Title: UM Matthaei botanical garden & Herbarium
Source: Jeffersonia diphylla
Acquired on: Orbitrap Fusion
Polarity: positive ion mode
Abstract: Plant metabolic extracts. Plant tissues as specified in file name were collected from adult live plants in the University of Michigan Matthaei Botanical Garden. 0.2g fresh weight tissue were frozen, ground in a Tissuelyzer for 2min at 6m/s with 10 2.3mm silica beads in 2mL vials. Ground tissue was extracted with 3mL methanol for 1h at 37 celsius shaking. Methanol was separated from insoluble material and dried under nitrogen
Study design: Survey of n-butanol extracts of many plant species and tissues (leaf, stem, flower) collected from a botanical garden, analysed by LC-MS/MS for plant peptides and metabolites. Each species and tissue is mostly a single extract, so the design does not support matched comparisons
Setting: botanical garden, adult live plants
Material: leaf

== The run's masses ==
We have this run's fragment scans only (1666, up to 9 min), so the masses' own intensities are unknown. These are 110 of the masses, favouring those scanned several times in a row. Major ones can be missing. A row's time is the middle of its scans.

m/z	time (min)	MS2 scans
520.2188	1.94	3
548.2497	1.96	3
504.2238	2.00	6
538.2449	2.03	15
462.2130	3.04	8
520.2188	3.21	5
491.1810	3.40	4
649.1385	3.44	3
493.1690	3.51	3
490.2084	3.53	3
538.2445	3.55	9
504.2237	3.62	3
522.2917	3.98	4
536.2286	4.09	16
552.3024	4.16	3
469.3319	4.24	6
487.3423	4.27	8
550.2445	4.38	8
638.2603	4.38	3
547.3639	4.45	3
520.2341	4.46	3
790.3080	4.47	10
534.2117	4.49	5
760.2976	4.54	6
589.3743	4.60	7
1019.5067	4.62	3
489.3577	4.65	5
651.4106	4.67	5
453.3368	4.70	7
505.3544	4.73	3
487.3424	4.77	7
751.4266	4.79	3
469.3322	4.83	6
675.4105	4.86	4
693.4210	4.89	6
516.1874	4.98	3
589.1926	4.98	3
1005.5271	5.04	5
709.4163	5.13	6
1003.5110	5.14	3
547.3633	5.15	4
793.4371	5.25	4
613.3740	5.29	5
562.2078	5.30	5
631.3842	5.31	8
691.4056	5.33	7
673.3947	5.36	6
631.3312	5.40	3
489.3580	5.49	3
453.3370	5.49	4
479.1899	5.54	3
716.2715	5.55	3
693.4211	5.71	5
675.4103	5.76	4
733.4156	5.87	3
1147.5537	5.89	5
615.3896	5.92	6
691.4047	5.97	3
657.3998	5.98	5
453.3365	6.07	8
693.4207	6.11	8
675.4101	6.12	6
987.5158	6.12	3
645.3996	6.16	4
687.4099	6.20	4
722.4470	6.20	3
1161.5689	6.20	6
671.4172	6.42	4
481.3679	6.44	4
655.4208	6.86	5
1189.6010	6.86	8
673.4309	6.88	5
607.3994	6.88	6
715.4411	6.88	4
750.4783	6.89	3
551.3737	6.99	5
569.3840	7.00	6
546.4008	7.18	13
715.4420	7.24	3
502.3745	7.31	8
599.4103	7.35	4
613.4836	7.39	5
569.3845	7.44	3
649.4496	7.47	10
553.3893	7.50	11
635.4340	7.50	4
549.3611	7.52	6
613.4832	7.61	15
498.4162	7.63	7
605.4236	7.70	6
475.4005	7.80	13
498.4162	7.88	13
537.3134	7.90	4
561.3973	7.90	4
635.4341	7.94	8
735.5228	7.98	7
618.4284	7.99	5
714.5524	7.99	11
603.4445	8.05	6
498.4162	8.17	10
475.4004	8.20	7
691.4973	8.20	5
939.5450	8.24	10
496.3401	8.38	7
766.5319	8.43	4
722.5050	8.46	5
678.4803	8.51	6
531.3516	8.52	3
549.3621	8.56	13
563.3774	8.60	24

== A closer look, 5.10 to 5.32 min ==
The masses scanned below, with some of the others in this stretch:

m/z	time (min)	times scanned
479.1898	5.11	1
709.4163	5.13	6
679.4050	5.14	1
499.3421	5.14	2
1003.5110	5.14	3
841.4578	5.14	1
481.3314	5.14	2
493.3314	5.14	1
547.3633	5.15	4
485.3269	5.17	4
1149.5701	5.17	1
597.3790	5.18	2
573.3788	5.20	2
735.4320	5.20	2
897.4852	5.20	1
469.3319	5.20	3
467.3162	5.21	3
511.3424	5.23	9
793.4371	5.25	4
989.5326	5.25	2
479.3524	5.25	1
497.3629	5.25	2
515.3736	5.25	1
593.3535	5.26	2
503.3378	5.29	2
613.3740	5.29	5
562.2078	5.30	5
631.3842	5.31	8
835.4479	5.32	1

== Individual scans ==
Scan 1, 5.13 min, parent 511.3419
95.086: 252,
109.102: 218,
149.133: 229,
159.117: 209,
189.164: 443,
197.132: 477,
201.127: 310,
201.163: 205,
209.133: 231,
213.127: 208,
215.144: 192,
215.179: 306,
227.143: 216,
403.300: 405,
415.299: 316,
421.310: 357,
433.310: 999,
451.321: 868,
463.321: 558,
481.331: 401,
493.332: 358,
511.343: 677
The ion is C32H47O5+.
Assigned peaks: 95.086 C7H11+; 109.102 C8H13+; 197.132 C15H17+; 201.127 C14H17O+; 209.133 C16H17+; 213.127 C15H17O+; 215.144 C15H19O+; 215.179 C16H23+; 227.143 C16H19O+; 403.300 C29H39O+; 415.299 C30H39O+; 421.310 C29H41O2+ (C3H6O3 lost); 433.310 C30H41O2+ (C2H6O3 lost); 451.321 C30H43O3+ (C2H4O2 lost); 463.321 C31H43O3+ (CH4O2 lost); 481.331 C31H45O4+ (CH2O lost); 493.332 C32H45O4+ (H2O lost); 511.343 C32H47O5+ precursor

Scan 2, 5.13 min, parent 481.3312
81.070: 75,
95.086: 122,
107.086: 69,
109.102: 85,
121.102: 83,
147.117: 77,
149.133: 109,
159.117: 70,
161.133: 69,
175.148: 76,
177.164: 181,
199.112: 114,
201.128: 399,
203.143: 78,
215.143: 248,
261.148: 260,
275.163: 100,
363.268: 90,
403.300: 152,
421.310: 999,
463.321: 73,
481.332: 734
The ion is C31H45O4+.
Assigned peaks: 81.070 C6H9+; 95.086 C7H11+; 107.086 C8H11+; 109.102 C8H13+; 175.148 C13H19+; 177.164 C13H21+; 199.112 C14H15O+; 201.128 C14H17O+; 203.143 C14H19O+; 215.143 C15H19O+; 261.148 C16H21O3+; 275.163 C17H23O3+; 363.268 C26H35O+; 403.300 C29H39O+ (C2H6O3 lost); 421.310 C29H41O2+ (C2H4O2 lost); 463.321 C31H43O3+ (H2O lost); 481.332 C31H45O4+ precursor

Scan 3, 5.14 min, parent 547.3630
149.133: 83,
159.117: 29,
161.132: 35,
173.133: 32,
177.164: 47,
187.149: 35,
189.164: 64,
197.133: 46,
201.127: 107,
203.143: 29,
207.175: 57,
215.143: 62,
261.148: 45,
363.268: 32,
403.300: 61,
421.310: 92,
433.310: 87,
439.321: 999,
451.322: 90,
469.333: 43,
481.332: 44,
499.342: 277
Ion C32H51O7+, likely [M+H]+ of C32H50O7; structure open. Class: Prenol lipids.
Assigned peaks: 177.164 C13H21+; 197.133 C15H17+; 201.127 C14H17O+; 207.175 C14H23O+; 215.143 C15H19O+; 261.148 C16H21O3+; 403.300 C29H39O+; 421.310 C29H41O2+; 433.310 C30H41O2+; 439.321 C29H43O3+; 451.322 C30H43O3+; 469.333 C30H45O4+ (C2H6O3 lost); 481.332 C31H45O4+; 499.342 C31H47O5+ (CH4O2 lost)

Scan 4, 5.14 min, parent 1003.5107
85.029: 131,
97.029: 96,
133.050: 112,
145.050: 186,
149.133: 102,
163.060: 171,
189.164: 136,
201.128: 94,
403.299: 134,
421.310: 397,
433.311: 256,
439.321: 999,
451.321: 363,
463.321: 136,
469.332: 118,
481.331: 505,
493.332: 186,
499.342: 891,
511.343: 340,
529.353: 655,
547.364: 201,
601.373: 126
Ion C49H79O21+, likely [M+H]+ of C49H78O21; structure open.
Assigned peaks: 85.029 C4H5O2+; 97.029 C5H5O2+; 133.050 C5H9O4+; 145.050 C6H9O4+; 163.060 C6H11O5+; 201.128 C14H17O+; 403.299 C29H39O+; 421.310 C29H41O2+; 433.311 C30H41O2+; 439.321 C29H43O3+; 451.321 C30H43O3+; 463.321 C31H43O3+; 469.332 C30H45O4+; 481.331 C31H45O4+; 493.332 C32H45O4+; 499.342 C31H47O5+; 511.343 C32H47O5+; 601.373 C35H53O8+

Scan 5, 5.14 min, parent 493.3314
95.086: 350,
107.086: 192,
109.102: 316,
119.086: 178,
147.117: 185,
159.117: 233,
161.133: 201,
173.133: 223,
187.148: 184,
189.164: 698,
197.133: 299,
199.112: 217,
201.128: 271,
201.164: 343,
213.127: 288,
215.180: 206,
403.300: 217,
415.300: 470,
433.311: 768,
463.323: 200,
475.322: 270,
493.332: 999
Ion formula probably C32H45O4+.
Assigned peaks: 95.086 C7H11+; 107.086 C8H11+; 109.102 C8H13+; 119.086 C9H11+; 197.133 C15H17+; 199.112 C14H15O+; 201.128 C14H17O+; 213.127 C15H17O+; 215.180 C16H23+; 403.300 C29H39O+ (C3H6O3 lost); 415.300 C30H39O+ (C2H6O3 lost); 433.311 C30H41O2+ (C2H4O2 lost); 463.323 C31H43O3+ (CH2O lost); 475.322 C32H43O3+ (H2O lost); 493.332 C32H45O4+ precursor

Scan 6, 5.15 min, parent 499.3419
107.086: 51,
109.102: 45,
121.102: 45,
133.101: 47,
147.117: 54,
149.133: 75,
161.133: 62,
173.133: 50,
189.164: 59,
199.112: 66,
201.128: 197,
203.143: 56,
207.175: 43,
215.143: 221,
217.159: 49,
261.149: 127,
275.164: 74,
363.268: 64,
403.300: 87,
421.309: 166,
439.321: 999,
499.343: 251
The ion is C31H47O5+.
Assigned peaks: 107.086 C8H11+; 109.102 C8H13+; 199.112 C14H15O+; 201.128 C14H17O+; 203.143 C14H19O+; 207.175 C14H23O+; 215.143 C15H19O+; 217.159 C15H21O+; 261.149 C16H21O3+; 275.164 C17H23O3+; 363.268 C26H35O+; 403.300 C29H39O+; 421.309 C29H41O2+ (C2H6O3 lost); 439.321 C29H43O3+ (C2H4O2 lost); 499.343 C31H47O5+ precursor

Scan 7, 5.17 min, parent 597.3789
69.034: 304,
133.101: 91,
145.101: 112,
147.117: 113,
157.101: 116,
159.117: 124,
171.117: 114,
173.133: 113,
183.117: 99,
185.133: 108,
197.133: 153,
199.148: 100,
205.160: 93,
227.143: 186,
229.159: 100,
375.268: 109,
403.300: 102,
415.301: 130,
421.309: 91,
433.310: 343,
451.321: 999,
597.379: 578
The ion is C36H53O7+.
Assigned peaks: 69.034 C4H5O+; 145.101 C11H13+; 157.101 C12H13+; 171.117 C13H15+; 183.117 C14H15+; 185.133 C14H17+; 197.133 C15H17+; 199.148 C15H19+; 227.143 C16H19O+; 229.159 C16H21O+; 375.268 C27H35O+; 403.300 C29H39O+; 415.301 C30H39O+; 421.309 C29H41O2+; 433.310 C30H41O2+; 451.321 C30H43O3+; 597.379 C36H53O7+ precursor

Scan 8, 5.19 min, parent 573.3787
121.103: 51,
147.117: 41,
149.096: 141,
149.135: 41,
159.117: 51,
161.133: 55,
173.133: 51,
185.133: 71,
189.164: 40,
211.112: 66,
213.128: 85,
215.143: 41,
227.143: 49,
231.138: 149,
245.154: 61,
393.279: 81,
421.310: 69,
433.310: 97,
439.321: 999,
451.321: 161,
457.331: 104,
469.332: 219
The ion is C34H53O7+.
Assigned peaks: 149.096 C10H13O+; 185.133 C14H17+; 211.112 C15H15O+; 213.128 C15H17O+; 215.143 C15H19O+; 227.143 C16H19O+; 231.138 C15H19O2+; 245.154 C16H21O2+; 393.279 C27H37O2+; 421.310 C29H41O2+; 439.321 C29H43O3+; 451.321 C30H43O3+; 457.331 C29H45O4+; 469.332 C30H45O4+

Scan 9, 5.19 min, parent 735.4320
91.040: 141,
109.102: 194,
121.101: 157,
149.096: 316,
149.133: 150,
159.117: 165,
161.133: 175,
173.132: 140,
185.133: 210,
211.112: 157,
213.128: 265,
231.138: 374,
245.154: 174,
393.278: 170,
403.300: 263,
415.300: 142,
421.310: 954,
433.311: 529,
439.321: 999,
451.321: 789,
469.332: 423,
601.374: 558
The ion is C40H63O12+.
Assigned peaks: 91.040 C3H7O3+; 109.102 C8H13+; 149.096 C10H13O+; 185.133 C14H17+; 211.112 C15H15O+; 213.128 C15H17O+; 231.138 C15H19O2+; 245.154 C16H21O2+; 393.278 C27H37O2+; 403.300 C29H39O+; 421.310 C29H41O2+; 433.311 C30H41O2+; 439.321 C29H43O3+; 451.321 C30H43O3+; 469.332 C30H45O4+; 601.374 C35H53O8+

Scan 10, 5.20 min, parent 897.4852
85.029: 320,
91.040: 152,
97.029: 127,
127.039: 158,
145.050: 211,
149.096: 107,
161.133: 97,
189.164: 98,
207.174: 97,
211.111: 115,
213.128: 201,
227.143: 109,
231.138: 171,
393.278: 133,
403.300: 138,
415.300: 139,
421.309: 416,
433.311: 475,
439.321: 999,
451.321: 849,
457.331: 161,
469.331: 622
The ion is C46H73O17+. Class: Prenol lipids.
Assigned peaks: 85.029 C4H5O2+; 91.040 C3H7O3+; 97.029 C5H5O2+; 127.039 C6H7O3+; 145.050 C6H9O4+; 149.096 C10H13O+; 207.174 C14H23O+; 211.111 C15H15O+; 213.128 C15H17O+; 227.143 C16H19O+; 231.138 C15H19O2+; 393.278 C27H37O2+; 403.300 C29H39O+; 415.300 C30H39O+; 421.309 C29H41O2+; 433.311 C30H41O2+; 439.321 C29H43O3+; 451.321 C30H43O3+; 457.331 C29H45O4+; 469.331 C30H45O4+

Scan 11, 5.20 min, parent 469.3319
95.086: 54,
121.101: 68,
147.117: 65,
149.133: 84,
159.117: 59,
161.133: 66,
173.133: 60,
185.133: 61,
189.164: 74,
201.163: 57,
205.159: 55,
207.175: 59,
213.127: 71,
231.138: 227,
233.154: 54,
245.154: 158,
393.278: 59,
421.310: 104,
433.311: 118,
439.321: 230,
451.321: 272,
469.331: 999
The ion is C30H45O4+.
Assigned peaks: 95.086 C7H11+; 185.133 C14H17+; 207.175 C14H23O+; 213.127 C15H17O+; 231.138 C15H19O2+; 233.154 C15H21O2+; 245.154 C16H21O2+; 393.278 C27H37O2+ (C3H8O2 lost); 421.310 C29H41O2+ (CH4O2 lost); 433.311 C30H41O2+ (2 H2O lost); 439.321 C29H43O3+ (CH2O lost); 451.321 C30H43O3+ (H2O lost); 469.331 C30H45O4+ precursor

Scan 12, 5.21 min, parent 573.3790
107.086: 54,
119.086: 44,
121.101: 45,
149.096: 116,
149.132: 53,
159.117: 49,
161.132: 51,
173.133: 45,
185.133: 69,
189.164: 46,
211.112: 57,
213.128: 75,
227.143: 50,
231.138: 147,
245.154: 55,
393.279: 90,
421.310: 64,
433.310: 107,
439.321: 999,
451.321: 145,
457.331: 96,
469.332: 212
The ion is C34H53O7+.
Assigned peaks: 107.086 C8H11+; 119.086 C9H11+; 149.096 C10H13O+; 185.133 C14H17+; 211.112 C15H15O+; 213.128 C15H17O+; 227.143 C16H19O+; 231.138 C15H19O2+; 245.154 C16H21O2+; 393.279 C27H37O2+; 421.310 C29H41O2+; 439.321 C29H43O3+; 451.321 C30H43O3+; 457.331 C29H45O4+; 469.332 C30H45O4+

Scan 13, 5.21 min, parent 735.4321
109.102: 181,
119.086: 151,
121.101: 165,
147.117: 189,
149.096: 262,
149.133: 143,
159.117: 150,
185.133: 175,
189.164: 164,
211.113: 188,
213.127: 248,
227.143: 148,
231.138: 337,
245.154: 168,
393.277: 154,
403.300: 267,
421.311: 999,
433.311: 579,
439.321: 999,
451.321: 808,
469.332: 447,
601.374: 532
The ion is C40H63O12+.
Assigned peaks: 109.102 C8H13+; 119.086 C9H11+; 149.096 C10H13O+; 185.133 C14H17+; 211.113 C15H15O+; 213.127 C15H17O+; 227.143 C16H19O+; 231.138 C15H19O2+; 245.154 C16H21O2+; 403.300 C29H39O+; 421.311 C29H41O2+; 433.311 C30H41O2+; 439.321 C29H43O3+; 451.321 C30H43O3+; 469.332 C30H45O4+; 601.374 C35H53O8+

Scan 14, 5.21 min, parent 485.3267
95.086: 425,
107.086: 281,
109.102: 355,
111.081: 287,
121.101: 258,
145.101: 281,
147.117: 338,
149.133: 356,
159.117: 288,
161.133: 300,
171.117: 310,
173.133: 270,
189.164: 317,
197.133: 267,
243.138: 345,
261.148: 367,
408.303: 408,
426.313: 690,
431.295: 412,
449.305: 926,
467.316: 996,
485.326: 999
The ion is C30H45O5+.
Assigned peaks: 95.086 C7H11+; 107.086 C8H11+; 109.102 C8H13+; 111.081 C7H11O+; 145.101 C11H13+; 171.117 C13H15+; 197.133 C15H17+; 243.138 C16H19O2+; 261.148 C16H21O3+; 408.303 C28H40O2+•; 426.313 C28H42O3+•; 431.295 C30H39O2+ (3 H2O lost); 449.305 C30H41O3+ (2 H2O lost); 467.316 C30H43O4+ (H2O lost); 485.326 C30H45O5+ precursor

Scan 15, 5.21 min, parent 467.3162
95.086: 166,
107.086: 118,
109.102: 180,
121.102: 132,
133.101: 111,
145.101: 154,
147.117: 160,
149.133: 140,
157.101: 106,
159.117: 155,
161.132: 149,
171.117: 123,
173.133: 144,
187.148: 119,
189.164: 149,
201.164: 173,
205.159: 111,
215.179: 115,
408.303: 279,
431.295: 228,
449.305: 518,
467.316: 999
The ion is C30H43O4+.
Assigned peaks: 95.086 C7H11+; 107.086 C8H11+; 109.102 C8H13+; 145.101 C11H13+; 157.101 C12H13+; 171.117 C13H15+; 215.179 C16H23+; 408.303 C28H40O2+•; 431.295 C30H39O2+ (2 H2O lost); 449.305 C30H41O3+ (H2O lost); 467.316 C30H43O4+ precursor

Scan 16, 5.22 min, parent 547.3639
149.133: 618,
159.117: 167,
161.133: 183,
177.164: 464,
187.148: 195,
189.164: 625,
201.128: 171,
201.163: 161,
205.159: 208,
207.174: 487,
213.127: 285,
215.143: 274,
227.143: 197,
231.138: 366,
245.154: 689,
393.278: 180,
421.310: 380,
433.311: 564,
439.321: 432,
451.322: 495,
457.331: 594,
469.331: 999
Ion C32H51O7+, likely [M+H]+ of C32H50O7; structure open.
Assigned peaks: 177.164 C13H21+; 201.128 C14H17O+; 207.174 C14H23O+; 213.127 C15H17O+; 215.143 C15H19O+; 227.143 C16H19O+; 231.138 C15H19O2+; 245.154 C16H21O2+; 421.310 C29H41O2+; 433.311 C30H41O2+; 439.321 C29H43O3+; 451.322 C30H43O3+; 457.331 C29H45O4+ (C3H6O3 lost); 469.331 C30H45O4+ (C2H6O3 lost)

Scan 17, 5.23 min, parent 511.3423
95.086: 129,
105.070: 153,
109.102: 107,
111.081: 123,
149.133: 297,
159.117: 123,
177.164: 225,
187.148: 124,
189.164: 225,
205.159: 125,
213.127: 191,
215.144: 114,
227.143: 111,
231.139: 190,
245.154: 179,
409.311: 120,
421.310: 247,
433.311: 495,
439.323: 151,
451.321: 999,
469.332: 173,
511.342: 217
The ion is C32H47O5+.
Assigned peaks: 95.086 C7H11+; 105.070 C8H9+; 109.102 C8H13+; 111.081 C7H11O+; 177.164 C13H21+; 213.127 C15H17O+; 215.144 C15H19O+; 227.143 C16H19O+; 231.139 C15H19O2+; 245.154 C16H21O2+; 409.311 C28H41O2+; 421.310 C29H41O2+ (C3H6O3 lost); 433.311 C30H41O2+ (C2H6O3 lost); 439.323 C29H43O3+ (C3H4O2 lost); 451.321 C30H43O3+ (C2H4O2 lost); 469.332 C30H45O4+ (C2H2O lost); 511.342 C32H47O5+ precursor

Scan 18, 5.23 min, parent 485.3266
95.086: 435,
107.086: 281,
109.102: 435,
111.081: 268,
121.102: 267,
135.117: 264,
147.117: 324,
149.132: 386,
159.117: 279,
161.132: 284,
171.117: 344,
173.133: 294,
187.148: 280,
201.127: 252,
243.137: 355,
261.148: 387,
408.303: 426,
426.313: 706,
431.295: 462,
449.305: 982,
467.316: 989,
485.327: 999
The ion is C30H45O5+.
Assigned peaks: 95.086 C7H11+; 107.086 C8H11+; 109.102 C8H13+; 111.081 C7H11O+; 135.117 C10H15+; 171.117 C13H15+; 201.127 C14H17O+; 243.137 C16H19O2+; 261.148 C16H21O3+; 408.303 C28H40O2+•; 426.313 C28H42O3+•; 431.295 C30H39O2+ (3 H2O lost); 449.305 C30H41O3+ (2 H2O lost); 467.316 C30H43O4+ (H2O lost); 485.327 C30H45O5+ precursor

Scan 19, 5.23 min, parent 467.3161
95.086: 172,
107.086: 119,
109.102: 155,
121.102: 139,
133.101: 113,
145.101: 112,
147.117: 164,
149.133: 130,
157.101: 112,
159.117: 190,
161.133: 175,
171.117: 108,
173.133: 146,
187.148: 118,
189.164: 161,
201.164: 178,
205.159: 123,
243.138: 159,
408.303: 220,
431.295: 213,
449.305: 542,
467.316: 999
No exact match. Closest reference: Asiatic Acid, CC1CCC2(C(=O)O)CCC3(C)C(=CCC4C5(C)CC(O)C(O)C(C)(CO)C5CCC43C)C2C1C ([M+H-H2O]+ 471.3469), shifted by -4.0313 (-H4). Ion formula C30H43O4+. The link is tentative.
Assigned peaks: 95.086 C7H11+; 107.086 C8H11+; 109.102 C8H13+; 145.101 C11H13+; 157.101 C12H13+; 171.117 C13H15+; 243.138 C16H19O2+; 431.295 C30H39O2+ (2 H2O lost); 449.305 C30H41O3+ (H2O lost); 467.316 C30H43O4+ precursor

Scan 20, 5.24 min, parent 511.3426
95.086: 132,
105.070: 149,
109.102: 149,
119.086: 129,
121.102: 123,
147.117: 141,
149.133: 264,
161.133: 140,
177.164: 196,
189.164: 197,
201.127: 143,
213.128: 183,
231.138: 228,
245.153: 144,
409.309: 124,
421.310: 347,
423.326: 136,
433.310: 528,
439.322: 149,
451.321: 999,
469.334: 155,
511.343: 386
The ion is C32H47O5+.
Assigned peaks: 95.086 C7H11+; 105.070 C8H9+; 109.102 C8H13+; 119.086 C9H11+; 177.164 C13H21+; 201.127 C14H17O+; 213.128 C15H17O+; 231.138 C15H19O2+; 245.153 C16H21O2+; 409.309 C28H41O2+; 421.310 C29H41O2+ (C3H6O3 lost); 423.326 C29H43O2+ (C3H4O3 lost); 433.310 C30H41O2+ (C2H6O3 lost); 439.322 C29H43O3+ (C3H4O2 lost); 451.321 C30H43O3+ (C2H4O2 lost); 511.343 C32H47O5+ precursor

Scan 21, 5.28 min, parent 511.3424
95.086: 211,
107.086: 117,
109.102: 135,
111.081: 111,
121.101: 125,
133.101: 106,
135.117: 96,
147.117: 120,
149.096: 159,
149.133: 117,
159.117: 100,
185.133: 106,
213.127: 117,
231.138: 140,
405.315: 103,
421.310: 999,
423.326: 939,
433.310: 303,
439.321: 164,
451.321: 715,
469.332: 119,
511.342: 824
The ion is C32H47O5+.
Assigned peaks: 95.086 C7H11+; 107.086 C8H11+; 109.102 C8H13+; 111.081 C7H11O+; 135.117 C10H15+; 149.096 C10H13O+; 185.133 C14H17+; 213.127 C15H17O+; 231.138 C15H19O2+; 405.315 C29H41O+; 421.310 C29H41O2+ (C3H6O3 lost); 423.326 C29H43O2+ (C3H4O3 lost); 433.310 C30H41O2+ (C2H6O3 lost); 439.321 C29H43O3+ (C3H4O2 lost); 451.321 C30H43O3+ (C2H4O2 lost); 469.332 C30H45O4+ (C2H2O lost); 511.342 C32H47O5+ precursor

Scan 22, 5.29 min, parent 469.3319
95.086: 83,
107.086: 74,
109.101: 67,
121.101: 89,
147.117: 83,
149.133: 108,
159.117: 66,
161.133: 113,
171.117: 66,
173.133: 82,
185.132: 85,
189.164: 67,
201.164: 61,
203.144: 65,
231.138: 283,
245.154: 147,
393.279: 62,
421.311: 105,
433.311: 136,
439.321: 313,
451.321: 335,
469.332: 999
The ion is C30H45O4+.
Assigned peaks: 95.086 C7H11+; 107.086 C8H11+; 109.101 C8H13+; 171.117 C13H15+; 185.132 C14H17+; 203.144 C14H19O+; 231.138 C15H19O2+; 245.154 C16H21O2+; 393.279 C27H37O2+ (C3H8O2 lost); 421.311 C29H41O2+ (CH4O2 lost); 433.311 C30H41O2+ (2 H2O lost); 439.321 C29H43O3+ (CH2O lost); 451.321 C30H43O3+ (H2O lost); 469.332 C30H45O4+ precursor

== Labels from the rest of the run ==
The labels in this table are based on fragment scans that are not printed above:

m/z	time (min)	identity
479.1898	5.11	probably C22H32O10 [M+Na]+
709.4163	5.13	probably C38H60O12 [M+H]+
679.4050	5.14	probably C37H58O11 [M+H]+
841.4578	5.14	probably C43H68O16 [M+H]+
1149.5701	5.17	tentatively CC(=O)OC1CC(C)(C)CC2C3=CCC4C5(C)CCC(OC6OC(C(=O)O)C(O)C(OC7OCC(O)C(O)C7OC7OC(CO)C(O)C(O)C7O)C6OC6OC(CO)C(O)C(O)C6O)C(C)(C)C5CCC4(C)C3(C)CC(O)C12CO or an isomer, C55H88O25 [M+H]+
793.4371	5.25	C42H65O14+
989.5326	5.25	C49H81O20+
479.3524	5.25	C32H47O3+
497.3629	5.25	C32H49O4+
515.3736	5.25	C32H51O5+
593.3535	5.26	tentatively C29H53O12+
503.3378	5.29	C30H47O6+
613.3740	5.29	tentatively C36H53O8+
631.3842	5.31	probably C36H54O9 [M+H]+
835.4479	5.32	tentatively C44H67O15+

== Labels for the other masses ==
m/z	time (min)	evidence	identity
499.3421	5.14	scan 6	C31H47O5+
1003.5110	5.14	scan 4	probably C49H78O21 [M+H]+
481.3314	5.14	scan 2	C31H45O4+
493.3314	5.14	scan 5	tentatively C32H45O4+
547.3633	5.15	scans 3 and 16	probably C32H50O7 [M+H]+
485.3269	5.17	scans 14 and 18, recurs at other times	C30H45O5+ (perhaps background, or a peak's tail)
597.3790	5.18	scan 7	C36H53O7+
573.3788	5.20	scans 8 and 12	C34H53O7+
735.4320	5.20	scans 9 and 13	C40H63O12+
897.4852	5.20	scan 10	C46H73O17+
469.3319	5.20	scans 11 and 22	C30H45O4+
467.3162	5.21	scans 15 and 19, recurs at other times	C30H43O4+ (perhaps background, or a peak's tail)
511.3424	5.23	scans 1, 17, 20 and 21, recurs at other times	C32H47O5+ (perhaps background, or a peak's tail)
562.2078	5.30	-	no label